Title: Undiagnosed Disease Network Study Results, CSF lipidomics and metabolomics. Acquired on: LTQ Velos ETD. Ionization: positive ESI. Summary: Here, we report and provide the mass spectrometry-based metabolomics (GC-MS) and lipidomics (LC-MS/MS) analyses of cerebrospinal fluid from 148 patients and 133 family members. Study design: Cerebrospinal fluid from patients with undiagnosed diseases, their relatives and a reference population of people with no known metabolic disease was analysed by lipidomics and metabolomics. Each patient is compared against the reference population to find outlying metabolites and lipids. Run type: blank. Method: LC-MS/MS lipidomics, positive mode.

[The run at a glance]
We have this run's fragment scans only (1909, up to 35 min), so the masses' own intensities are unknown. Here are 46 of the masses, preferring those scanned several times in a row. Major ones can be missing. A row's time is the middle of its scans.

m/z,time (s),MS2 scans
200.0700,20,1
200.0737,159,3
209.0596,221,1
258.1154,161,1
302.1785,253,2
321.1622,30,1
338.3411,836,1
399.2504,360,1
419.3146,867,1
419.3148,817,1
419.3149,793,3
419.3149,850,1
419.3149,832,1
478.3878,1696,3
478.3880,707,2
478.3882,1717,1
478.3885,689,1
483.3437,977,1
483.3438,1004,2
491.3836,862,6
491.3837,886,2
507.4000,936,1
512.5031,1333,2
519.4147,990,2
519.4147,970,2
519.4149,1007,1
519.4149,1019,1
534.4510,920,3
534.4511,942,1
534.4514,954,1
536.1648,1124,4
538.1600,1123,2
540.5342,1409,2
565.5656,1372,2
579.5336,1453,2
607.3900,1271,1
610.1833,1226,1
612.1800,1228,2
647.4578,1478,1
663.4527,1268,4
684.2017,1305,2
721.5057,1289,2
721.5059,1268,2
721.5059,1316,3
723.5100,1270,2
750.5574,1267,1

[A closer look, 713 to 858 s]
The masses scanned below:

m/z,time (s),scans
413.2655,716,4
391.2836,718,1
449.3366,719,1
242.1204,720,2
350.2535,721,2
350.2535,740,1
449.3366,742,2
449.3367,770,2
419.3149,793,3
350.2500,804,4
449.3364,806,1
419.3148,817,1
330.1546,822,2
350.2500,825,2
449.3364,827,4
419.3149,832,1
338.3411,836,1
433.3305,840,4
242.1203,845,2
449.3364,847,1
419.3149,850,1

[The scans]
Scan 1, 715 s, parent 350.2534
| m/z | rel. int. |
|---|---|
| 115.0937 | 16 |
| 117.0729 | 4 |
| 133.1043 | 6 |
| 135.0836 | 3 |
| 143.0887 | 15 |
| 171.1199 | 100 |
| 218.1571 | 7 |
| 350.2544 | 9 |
Candidate ion formulas, none certain: C21H36NOS+, score 0.43. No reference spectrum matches.

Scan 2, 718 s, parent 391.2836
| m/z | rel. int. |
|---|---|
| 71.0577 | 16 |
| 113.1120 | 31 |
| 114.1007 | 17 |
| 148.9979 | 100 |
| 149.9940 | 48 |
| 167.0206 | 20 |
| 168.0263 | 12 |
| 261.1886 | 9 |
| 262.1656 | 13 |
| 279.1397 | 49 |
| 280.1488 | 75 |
Ion formula probably C24H39O4+. A better scan would help confirm this. Some main peaks are unassigned, so the spectrum may be mixed.

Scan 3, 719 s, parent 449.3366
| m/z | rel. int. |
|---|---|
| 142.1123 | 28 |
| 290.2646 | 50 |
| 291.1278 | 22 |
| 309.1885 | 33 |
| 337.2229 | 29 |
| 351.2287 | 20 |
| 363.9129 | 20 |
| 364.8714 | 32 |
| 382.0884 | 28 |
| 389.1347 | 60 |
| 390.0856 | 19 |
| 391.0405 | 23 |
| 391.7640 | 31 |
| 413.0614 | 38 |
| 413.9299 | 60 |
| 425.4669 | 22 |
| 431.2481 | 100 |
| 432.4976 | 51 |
Ion formula probably C26H45N2O4+. A better scan would help confirm this. Some main peaks are unassigned, so the spectrum may be mixed.

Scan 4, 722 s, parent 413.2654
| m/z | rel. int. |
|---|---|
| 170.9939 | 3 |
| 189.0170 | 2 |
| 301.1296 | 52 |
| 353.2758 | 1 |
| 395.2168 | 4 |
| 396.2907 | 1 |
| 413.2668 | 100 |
Ion formula probably C24H38NaO4+. Another ion of the same compound would help confirm this.

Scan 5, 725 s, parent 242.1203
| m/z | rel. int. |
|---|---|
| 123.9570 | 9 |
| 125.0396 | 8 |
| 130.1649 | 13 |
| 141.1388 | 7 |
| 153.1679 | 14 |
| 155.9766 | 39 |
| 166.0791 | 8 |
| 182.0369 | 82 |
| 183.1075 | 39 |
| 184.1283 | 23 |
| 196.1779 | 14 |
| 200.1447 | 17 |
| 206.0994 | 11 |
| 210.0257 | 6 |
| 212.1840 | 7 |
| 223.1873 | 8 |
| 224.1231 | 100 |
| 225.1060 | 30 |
Precursor loses 2 H2O to 206.0994. No formula scored well. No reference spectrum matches.

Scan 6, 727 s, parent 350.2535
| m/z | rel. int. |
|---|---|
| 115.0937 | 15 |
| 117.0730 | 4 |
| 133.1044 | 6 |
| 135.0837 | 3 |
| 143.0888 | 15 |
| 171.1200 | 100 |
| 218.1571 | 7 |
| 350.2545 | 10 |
Candidate ion formulas, none certain: C21H36NOS+, score 0.41. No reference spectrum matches.

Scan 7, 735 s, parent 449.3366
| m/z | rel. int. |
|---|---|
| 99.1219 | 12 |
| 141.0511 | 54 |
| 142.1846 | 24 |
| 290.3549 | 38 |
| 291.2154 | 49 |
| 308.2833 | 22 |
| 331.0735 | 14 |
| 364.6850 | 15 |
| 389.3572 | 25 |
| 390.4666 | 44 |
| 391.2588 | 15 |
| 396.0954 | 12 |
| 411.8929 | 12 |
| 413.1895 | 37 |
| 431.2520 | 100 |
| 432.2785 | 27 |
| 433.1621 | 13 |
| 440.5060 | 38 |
Ion formula probably C26H45N2O4+. A better scan would help confirm this. Some main peaks are unassigned, so the spectrum may be mixed.

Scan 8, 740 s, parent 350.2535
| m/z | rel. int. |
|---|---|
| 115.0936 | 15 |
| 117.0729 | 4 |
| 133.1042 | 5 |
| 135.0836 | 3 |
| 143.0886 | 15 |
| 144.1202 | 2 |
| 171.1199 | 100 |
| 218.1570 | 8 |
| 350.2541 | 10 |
Candidate ion formulas, none certain: C21H36NOS+, score 0.39. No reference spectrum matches.

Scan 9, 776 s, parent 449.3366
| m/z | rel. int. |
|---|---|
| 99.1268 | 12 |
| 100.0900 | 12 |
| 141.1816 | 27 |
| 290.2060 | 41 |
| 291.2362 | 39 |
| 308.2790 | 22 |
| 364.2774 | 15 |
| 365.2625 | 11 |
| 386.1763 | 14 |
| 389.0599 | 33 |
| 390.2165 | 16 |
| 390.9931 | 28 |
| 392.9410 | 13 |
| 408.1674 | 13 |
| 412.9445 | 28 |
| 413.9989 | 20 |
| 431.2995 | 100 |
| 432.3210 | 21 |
Ion formula probably C26H45N2O4+. A better scan would help confirm this. Some main peaks are unassigned, so the spectrum may be mixed.

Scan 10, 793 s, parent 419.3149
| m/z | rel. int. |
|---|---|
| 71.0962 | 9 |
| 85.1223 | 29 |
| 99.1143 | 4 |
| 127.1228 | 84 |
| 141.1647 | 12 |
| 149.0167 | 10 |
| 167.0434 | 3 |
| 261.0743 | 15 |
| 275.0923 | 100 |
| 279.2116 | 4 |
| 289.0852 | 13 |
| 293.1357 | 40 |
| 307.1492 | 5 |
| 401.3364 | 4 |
Ion formula probably C26H43O4+. A better scan would help confirm this. Some main peaks are unassigned, so the spectrum may be mixed.

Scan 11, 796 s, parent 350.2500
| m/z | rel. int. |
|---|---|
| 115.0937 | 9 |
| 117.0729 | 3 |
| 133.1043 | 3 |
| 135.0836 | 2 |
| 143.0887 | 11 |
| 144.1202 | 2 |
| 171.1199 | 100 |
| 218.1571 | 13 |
Candidate ion formulas, none certain: C21H36NOS+, score 0.68. If right, neutral C21H35NOS, [M+H]+. If C21H36NOS+: peaks explained: 218.1571 C11H24NOS+, 171.1199 C10H19S+, 143.0887 C8H15S+. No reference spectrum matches.

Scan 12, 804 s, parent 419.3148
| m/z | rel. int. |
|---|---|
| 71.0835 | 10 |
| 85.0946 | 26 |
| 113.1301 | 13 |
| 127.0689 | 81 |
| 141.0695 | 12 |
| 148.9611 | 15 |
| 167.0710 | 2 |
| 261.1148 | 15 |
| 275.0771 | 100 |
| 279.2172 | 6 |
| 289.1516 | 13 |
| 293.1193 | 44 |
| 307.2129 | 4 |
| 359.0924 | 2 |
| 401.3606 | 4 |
The ion is C26H43O4+. A better scan would help confirm this. Some main peaks are unassigned, so the spectrum may be mixed.

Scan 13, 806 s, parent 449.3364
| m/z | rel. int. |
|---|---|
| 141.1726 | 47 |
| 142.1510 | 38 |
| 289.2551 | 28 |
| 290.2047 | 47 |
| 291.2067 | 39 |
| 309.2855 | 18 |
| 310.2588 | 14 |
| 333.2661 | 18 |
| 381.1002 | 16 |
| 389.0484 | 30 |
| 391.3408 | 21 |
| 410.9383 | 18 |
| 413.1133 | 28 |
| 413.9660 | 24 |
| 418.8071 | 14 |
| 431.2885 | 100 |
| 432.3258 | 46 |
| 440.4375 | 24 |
Ion formula probably C26H45N2O4+. A better scan would help confirm this. Some main peaks are unassigned, so the spectrum may be mixed.

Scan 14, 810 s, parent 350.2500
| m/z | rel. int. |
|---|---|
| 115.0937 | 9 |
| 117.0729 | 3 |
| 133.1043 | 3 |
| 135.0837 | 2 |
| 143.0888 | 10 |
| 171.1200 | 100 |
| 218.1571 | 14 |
Candidate ion formulas, none certain: C21H36NOS+, score 0.68. If right, neutral C21H35NOS, [M+H]+. If C21H36NOS+: assigned product ions: 218.1571 C11H24NOS+, 171.1200 C10H19S+, 143.0888 C8H15S+. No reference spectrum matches.

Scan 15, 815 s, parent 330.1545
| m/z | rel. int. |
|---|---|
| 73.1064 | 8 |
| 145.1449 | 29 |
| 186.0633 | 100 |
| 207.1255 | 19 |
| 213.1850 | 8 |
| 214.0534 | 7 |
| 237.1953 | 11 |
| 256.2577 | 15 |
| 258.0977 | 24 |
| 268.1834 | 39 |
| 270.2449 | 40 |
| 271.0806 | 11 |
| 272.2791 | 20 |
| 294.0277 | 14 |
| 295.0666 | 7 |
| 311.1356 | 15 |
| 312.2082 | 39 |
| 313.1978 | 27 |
Precursor loses C3H9N to 271.0806. Fragments with one fitting formula: 145.1449 C6H17N4+. No formula scored well. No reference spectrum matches.

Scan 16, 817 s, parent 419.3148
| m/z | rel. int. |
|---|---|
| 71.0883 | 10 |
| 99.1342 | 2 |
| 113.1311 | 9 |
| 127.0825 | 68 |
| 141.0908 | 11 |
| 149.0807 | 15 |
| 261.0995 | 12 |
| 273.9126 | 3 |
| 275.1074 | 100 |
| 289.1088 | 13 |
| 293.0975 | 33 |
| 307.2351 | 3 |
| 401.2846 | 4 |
Ion formula probably C26H43O4+. A better scan would help confirm this. Some main peaks are unassigned, so the spectrum may be mixed.

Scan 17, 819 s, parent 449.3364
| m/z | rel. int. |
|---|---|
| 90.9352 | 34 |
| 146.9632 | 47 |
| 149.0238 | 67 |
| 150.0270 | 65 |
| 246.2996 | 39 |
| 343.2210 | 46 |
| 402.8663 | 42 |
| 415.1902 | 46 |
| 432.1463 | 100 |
Ion formula probably C26H45N2O4+. A better scan would help confirm this.

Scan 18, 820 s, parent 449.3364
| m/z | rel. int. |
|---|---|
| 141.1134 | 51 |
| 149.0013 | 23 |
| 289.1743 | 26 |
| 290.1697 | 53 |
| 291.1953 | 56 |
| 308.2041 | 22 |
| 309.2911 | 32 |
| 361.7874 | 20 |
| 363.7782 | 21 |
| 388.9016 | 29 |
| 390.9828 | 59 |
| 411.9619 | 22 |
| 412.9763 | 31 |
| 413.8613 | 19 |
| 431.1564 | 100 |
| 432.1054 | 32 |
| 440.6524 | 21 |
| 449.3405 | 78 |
Ion formula probably C26H45N2O4+. A better scan would help confirm this. Some main peaks are unassigned, so the spectrum may be mixed.

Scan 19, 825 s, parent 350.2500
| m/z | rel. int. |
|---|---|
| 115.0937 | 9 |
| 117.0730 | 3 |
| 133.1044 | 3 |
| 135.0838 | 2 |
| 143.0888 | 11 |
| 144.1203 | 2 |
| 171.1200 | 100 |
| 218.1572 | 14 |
Candidate ion formulas, none certain: C21H36NOS+, score 0.66. If right, neutral C21H35NOS, [M+H]+. If C21H36NOS+: fragment formulas: 218.1572 C11H24NOS+, 171.1200 C10H19S+, 143.0888 C8H15S+. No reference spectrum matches.

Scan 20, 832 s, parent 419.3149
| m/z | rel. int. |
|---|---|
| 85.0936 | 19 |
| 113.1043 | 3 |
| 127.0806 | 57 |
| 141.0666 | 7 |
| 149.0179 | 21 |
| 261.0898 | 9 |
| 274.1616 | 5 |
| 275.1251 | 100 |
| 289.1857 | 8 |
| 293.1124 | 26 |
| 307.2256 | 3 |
The ion is C26H43O4+. A better scan would help confirm this. Some main peaks are unassigned, so the spectrum may be mixed.

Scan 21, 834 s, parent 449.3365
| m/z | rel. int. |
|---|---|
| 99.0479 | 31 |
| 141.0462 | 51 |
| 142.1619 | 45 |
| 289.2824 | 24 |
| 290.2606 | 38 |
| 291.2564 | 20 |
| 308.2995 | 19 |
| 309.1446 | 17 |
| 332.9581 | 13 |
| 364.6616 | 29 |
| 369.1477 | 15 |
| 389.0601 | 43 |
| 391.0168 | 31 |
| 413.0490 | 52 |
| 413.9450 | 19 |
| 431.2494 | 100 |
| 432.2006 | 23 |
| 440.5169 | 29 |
Ion formula probably C26H45N2O4+. A better scan would help confirm this. Some main peaks are unassigned, so the spectrum may be mixed.

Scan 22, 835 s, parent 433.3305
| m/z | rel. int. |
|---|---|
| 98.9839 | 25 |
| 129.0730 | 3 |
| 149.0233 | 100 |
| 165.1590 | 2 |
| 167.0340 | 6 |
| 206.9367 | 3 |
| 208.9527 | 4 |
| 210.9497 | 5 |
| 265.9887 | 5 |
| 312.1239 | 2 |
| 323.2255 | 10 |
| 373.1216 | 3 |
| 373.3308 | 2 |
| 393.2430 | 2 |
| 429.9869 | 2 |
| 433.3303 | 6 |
Ion formula probably C27H45O4+. Confidence 0.58.
Peaks:
  149.0233 = C8H5O3+
  167.0340 = C8H7O4+
  433.3303 = C27H45O4+ precursor
Chance of each structure for C27H44O4 [M+H]+:
  0.16 2-O-decyl 1-O-nonyl benzene-1,2-dicarboxylate, CCCCCCCCCCOC(=O)c1ccccc1C(=O)OCCCCCCCCC
  0.84 none of these

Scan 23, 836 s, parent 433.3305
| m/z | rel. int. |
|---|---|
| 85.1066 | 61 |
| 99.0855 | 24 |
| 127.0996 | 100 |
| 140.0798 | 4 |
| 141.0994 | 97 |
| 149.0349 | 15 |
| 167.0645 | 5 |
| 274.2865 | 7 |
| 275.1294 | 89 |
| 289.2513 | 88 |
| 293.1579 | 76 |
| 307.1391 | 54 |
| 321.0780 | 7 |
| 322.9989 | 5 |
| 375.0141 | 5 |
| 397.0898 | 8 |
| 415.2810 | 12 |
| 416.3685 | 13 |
Ion formula probably C27H45O4+. A better scan would help confirm this. Some main peaks are unassigned, so the spectrum may be mixed.

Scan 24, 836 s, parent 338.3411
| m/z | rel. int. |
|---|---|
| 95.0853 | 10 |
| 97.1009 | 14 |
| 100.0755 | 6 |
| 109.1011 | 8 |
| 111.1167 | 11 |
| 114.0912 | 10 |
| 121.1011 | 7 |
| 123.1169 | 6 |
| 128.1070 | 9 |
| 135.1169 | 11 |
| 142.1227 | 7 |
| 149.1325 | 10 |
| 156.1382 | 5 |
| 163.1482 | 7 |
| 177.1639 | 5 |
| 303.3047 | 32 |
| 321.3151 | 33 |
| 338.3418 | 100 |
Tentatively the lipid FA 22:1 amide (C22H43NO, [M+H]+). Confidence 0.60.
Peaks:
  95.0853 = C7H11+
  97.1009 = C7H13+
  100.0755 = C5H10NO+
  109.1011 = C8H13+
  111.1167 = C8H15+
  114.0912 = C6H12NO+
  121.1011 = C9H13+
  123.1169 = C9H15+
  128.1070 = C7H14NO+
  135.1169 = C10H15+
  142.1227 = C8H16NO+
  149.1325 = C11H17+
  156.1382 = C9H18NO+
  163.1482 = C12H19+
  177.1639 = C13H21+
  303.3047 = C22H39+ (H2O + NH3 lost)
  321.3151 = C22H41O+ (NH3 lost)
  338.3418 = C22H44NO+ precursor

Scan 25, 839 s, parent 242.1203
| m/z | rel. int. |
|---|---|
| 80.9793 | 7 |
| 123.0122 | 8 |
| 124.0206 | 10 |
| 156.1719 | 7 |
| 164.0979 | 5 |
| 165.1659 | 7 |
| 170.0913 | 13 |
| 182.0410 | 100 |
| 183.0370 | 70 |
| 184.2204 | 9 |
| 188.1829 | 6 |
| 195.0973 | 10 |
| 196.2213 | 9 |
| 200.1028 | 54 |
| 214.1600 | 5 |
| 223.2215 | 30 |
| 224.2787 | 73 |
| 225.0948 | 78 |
Ion formula probably C12H20NO2S+. Some main peaks are unassigned, so the spectrum may be mixed.

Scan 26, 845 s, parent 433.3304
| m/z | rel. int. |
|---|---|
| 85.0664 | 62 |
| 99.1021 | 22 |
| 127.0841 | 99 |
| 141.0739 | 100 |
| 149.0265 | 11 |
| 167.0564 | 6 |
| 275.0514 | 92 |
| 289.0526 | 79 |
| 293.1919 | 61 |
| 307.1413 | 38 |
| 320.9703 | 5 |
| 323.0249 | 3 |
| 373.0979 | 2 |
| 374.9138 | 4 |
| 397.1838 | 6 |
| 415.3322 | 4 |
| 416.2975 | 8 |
Ion formula probably C27H45O4+. A better scan would help confirm this. Some main peaks are unassigned, so the spectrum may be mixed.

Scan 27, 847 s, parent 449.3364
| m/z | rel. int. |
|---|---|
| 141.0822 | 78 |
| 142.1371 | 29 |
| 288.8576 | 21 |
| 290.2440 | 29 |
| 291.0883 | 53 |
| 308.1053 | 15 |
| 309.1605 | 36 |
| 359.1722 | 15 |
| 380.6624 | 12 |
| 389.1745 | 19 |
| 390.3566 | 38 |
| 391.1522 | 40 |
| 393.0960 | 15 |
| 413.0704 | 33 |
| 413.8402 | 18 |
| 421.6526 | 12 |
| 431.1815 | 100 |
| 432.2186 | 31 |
Ion formula probably C26H45N2O4+. A better scan would help confirm this. Some main peaks are unassigned, so the spectrum may be mixed.

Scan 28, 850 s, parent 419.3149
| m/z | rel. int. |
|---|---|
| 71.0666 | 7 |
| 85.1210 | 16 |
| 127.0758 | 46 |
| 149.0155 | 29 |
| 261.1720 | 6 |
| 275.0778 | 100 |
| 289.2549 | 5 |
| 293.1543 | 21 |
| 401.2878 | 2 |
Ion formula probably C26H43O4+. A better scan would help confirm this. Some main peaks are unassigned, so the spectrum may be mixed.

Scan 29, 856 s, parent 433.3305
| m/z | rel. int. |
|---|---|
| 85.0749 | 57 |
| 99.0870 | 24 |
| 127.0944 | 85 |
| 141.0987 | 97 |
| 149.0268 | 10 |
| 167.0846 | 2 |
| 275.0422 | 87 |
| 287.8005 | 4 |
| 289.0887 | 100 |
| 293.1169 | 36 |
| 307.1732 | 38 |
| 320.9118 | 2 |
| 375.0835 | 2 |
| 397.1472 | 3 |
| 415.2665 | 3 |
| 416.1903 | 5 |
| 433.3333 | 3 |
Ion formula probably C27H45O4+. A better scan would help confirm this. Some main peaks are unassigned, so the spectrum may be mixed.

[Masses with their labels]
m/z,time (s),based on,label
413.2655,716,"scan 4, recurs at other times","tentatively C24H38NaO4+ (perhaps background, or a peak's tail)"
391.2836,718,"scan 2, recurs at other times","tentatively C24H39O4+ (the spectrum may be mixed) (perhaps background, or a peak's tail)"
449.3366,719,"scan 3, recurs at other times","tentatively C26H45N2O4+ (the spectrum may be mixed) (perhaps background, or a peak's tail)"
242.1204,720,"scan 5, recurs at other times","no label (perhaps background, or a peak's tail)"
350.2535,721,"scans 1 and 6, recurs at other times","no label (perhaps background, or a peak's tail)"
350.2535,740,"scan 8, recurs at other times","no label (perhaps background, or a peak's tail)"
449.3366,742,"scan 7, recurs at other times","tentatively C26H45N2O4+ (the spectrum may be mixed) (perhaps background, or a peak's tail)"
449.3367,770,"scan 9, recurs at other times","tentatively C26H45N2O4+ (the spectrum may be mixed) (perhaps background, or a peak's tail)"
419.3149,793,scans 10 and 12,tentatively C26H43O4+ (the spectrum may be mixed)
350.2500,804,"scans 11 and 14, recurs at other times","no label (perhaps background, or a peak's tail)"
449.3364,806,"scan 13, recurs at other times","tentatively C26H45N2O4+ (the spectrum may be mixed) (perhaps background, or a peak's tail)"
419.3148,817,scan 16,tentatively C26H43O4+ (the spectrum may be mixed)
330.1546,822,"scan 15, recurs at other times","no label (perhaps background, or a peak's tail)"
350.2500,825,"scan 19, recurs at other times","no label (perhaps background, or a peak's tail)"
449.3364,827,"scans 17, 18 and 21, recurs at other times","tentatively C26H45N2O4+ (perhaps background, or a peak's tail)"
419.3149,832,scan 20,probably C26H43O4+ (the spectrum may be mixed)
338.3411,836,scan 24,"tentatively FA 22:1 amide, C22H43NO [M+H]+, usually a lab contaminant"
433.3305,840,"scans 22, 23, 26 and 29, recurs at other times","tentatively C27H45O4+ (perhaps background, or a peak's tail)"
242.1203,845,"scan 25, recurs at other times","tentatively C12H20NO2S+ (the spectrum may be mixed) (perhaps background, or a peak's tail)"
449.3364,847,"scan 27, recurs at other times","tentatively C26H45N2O4+ (the spectrum may be mixed) (perhaps background, or a peak's tail)"
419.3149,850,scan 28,tentatively C26H43O4+ (the spectrum may be mixed)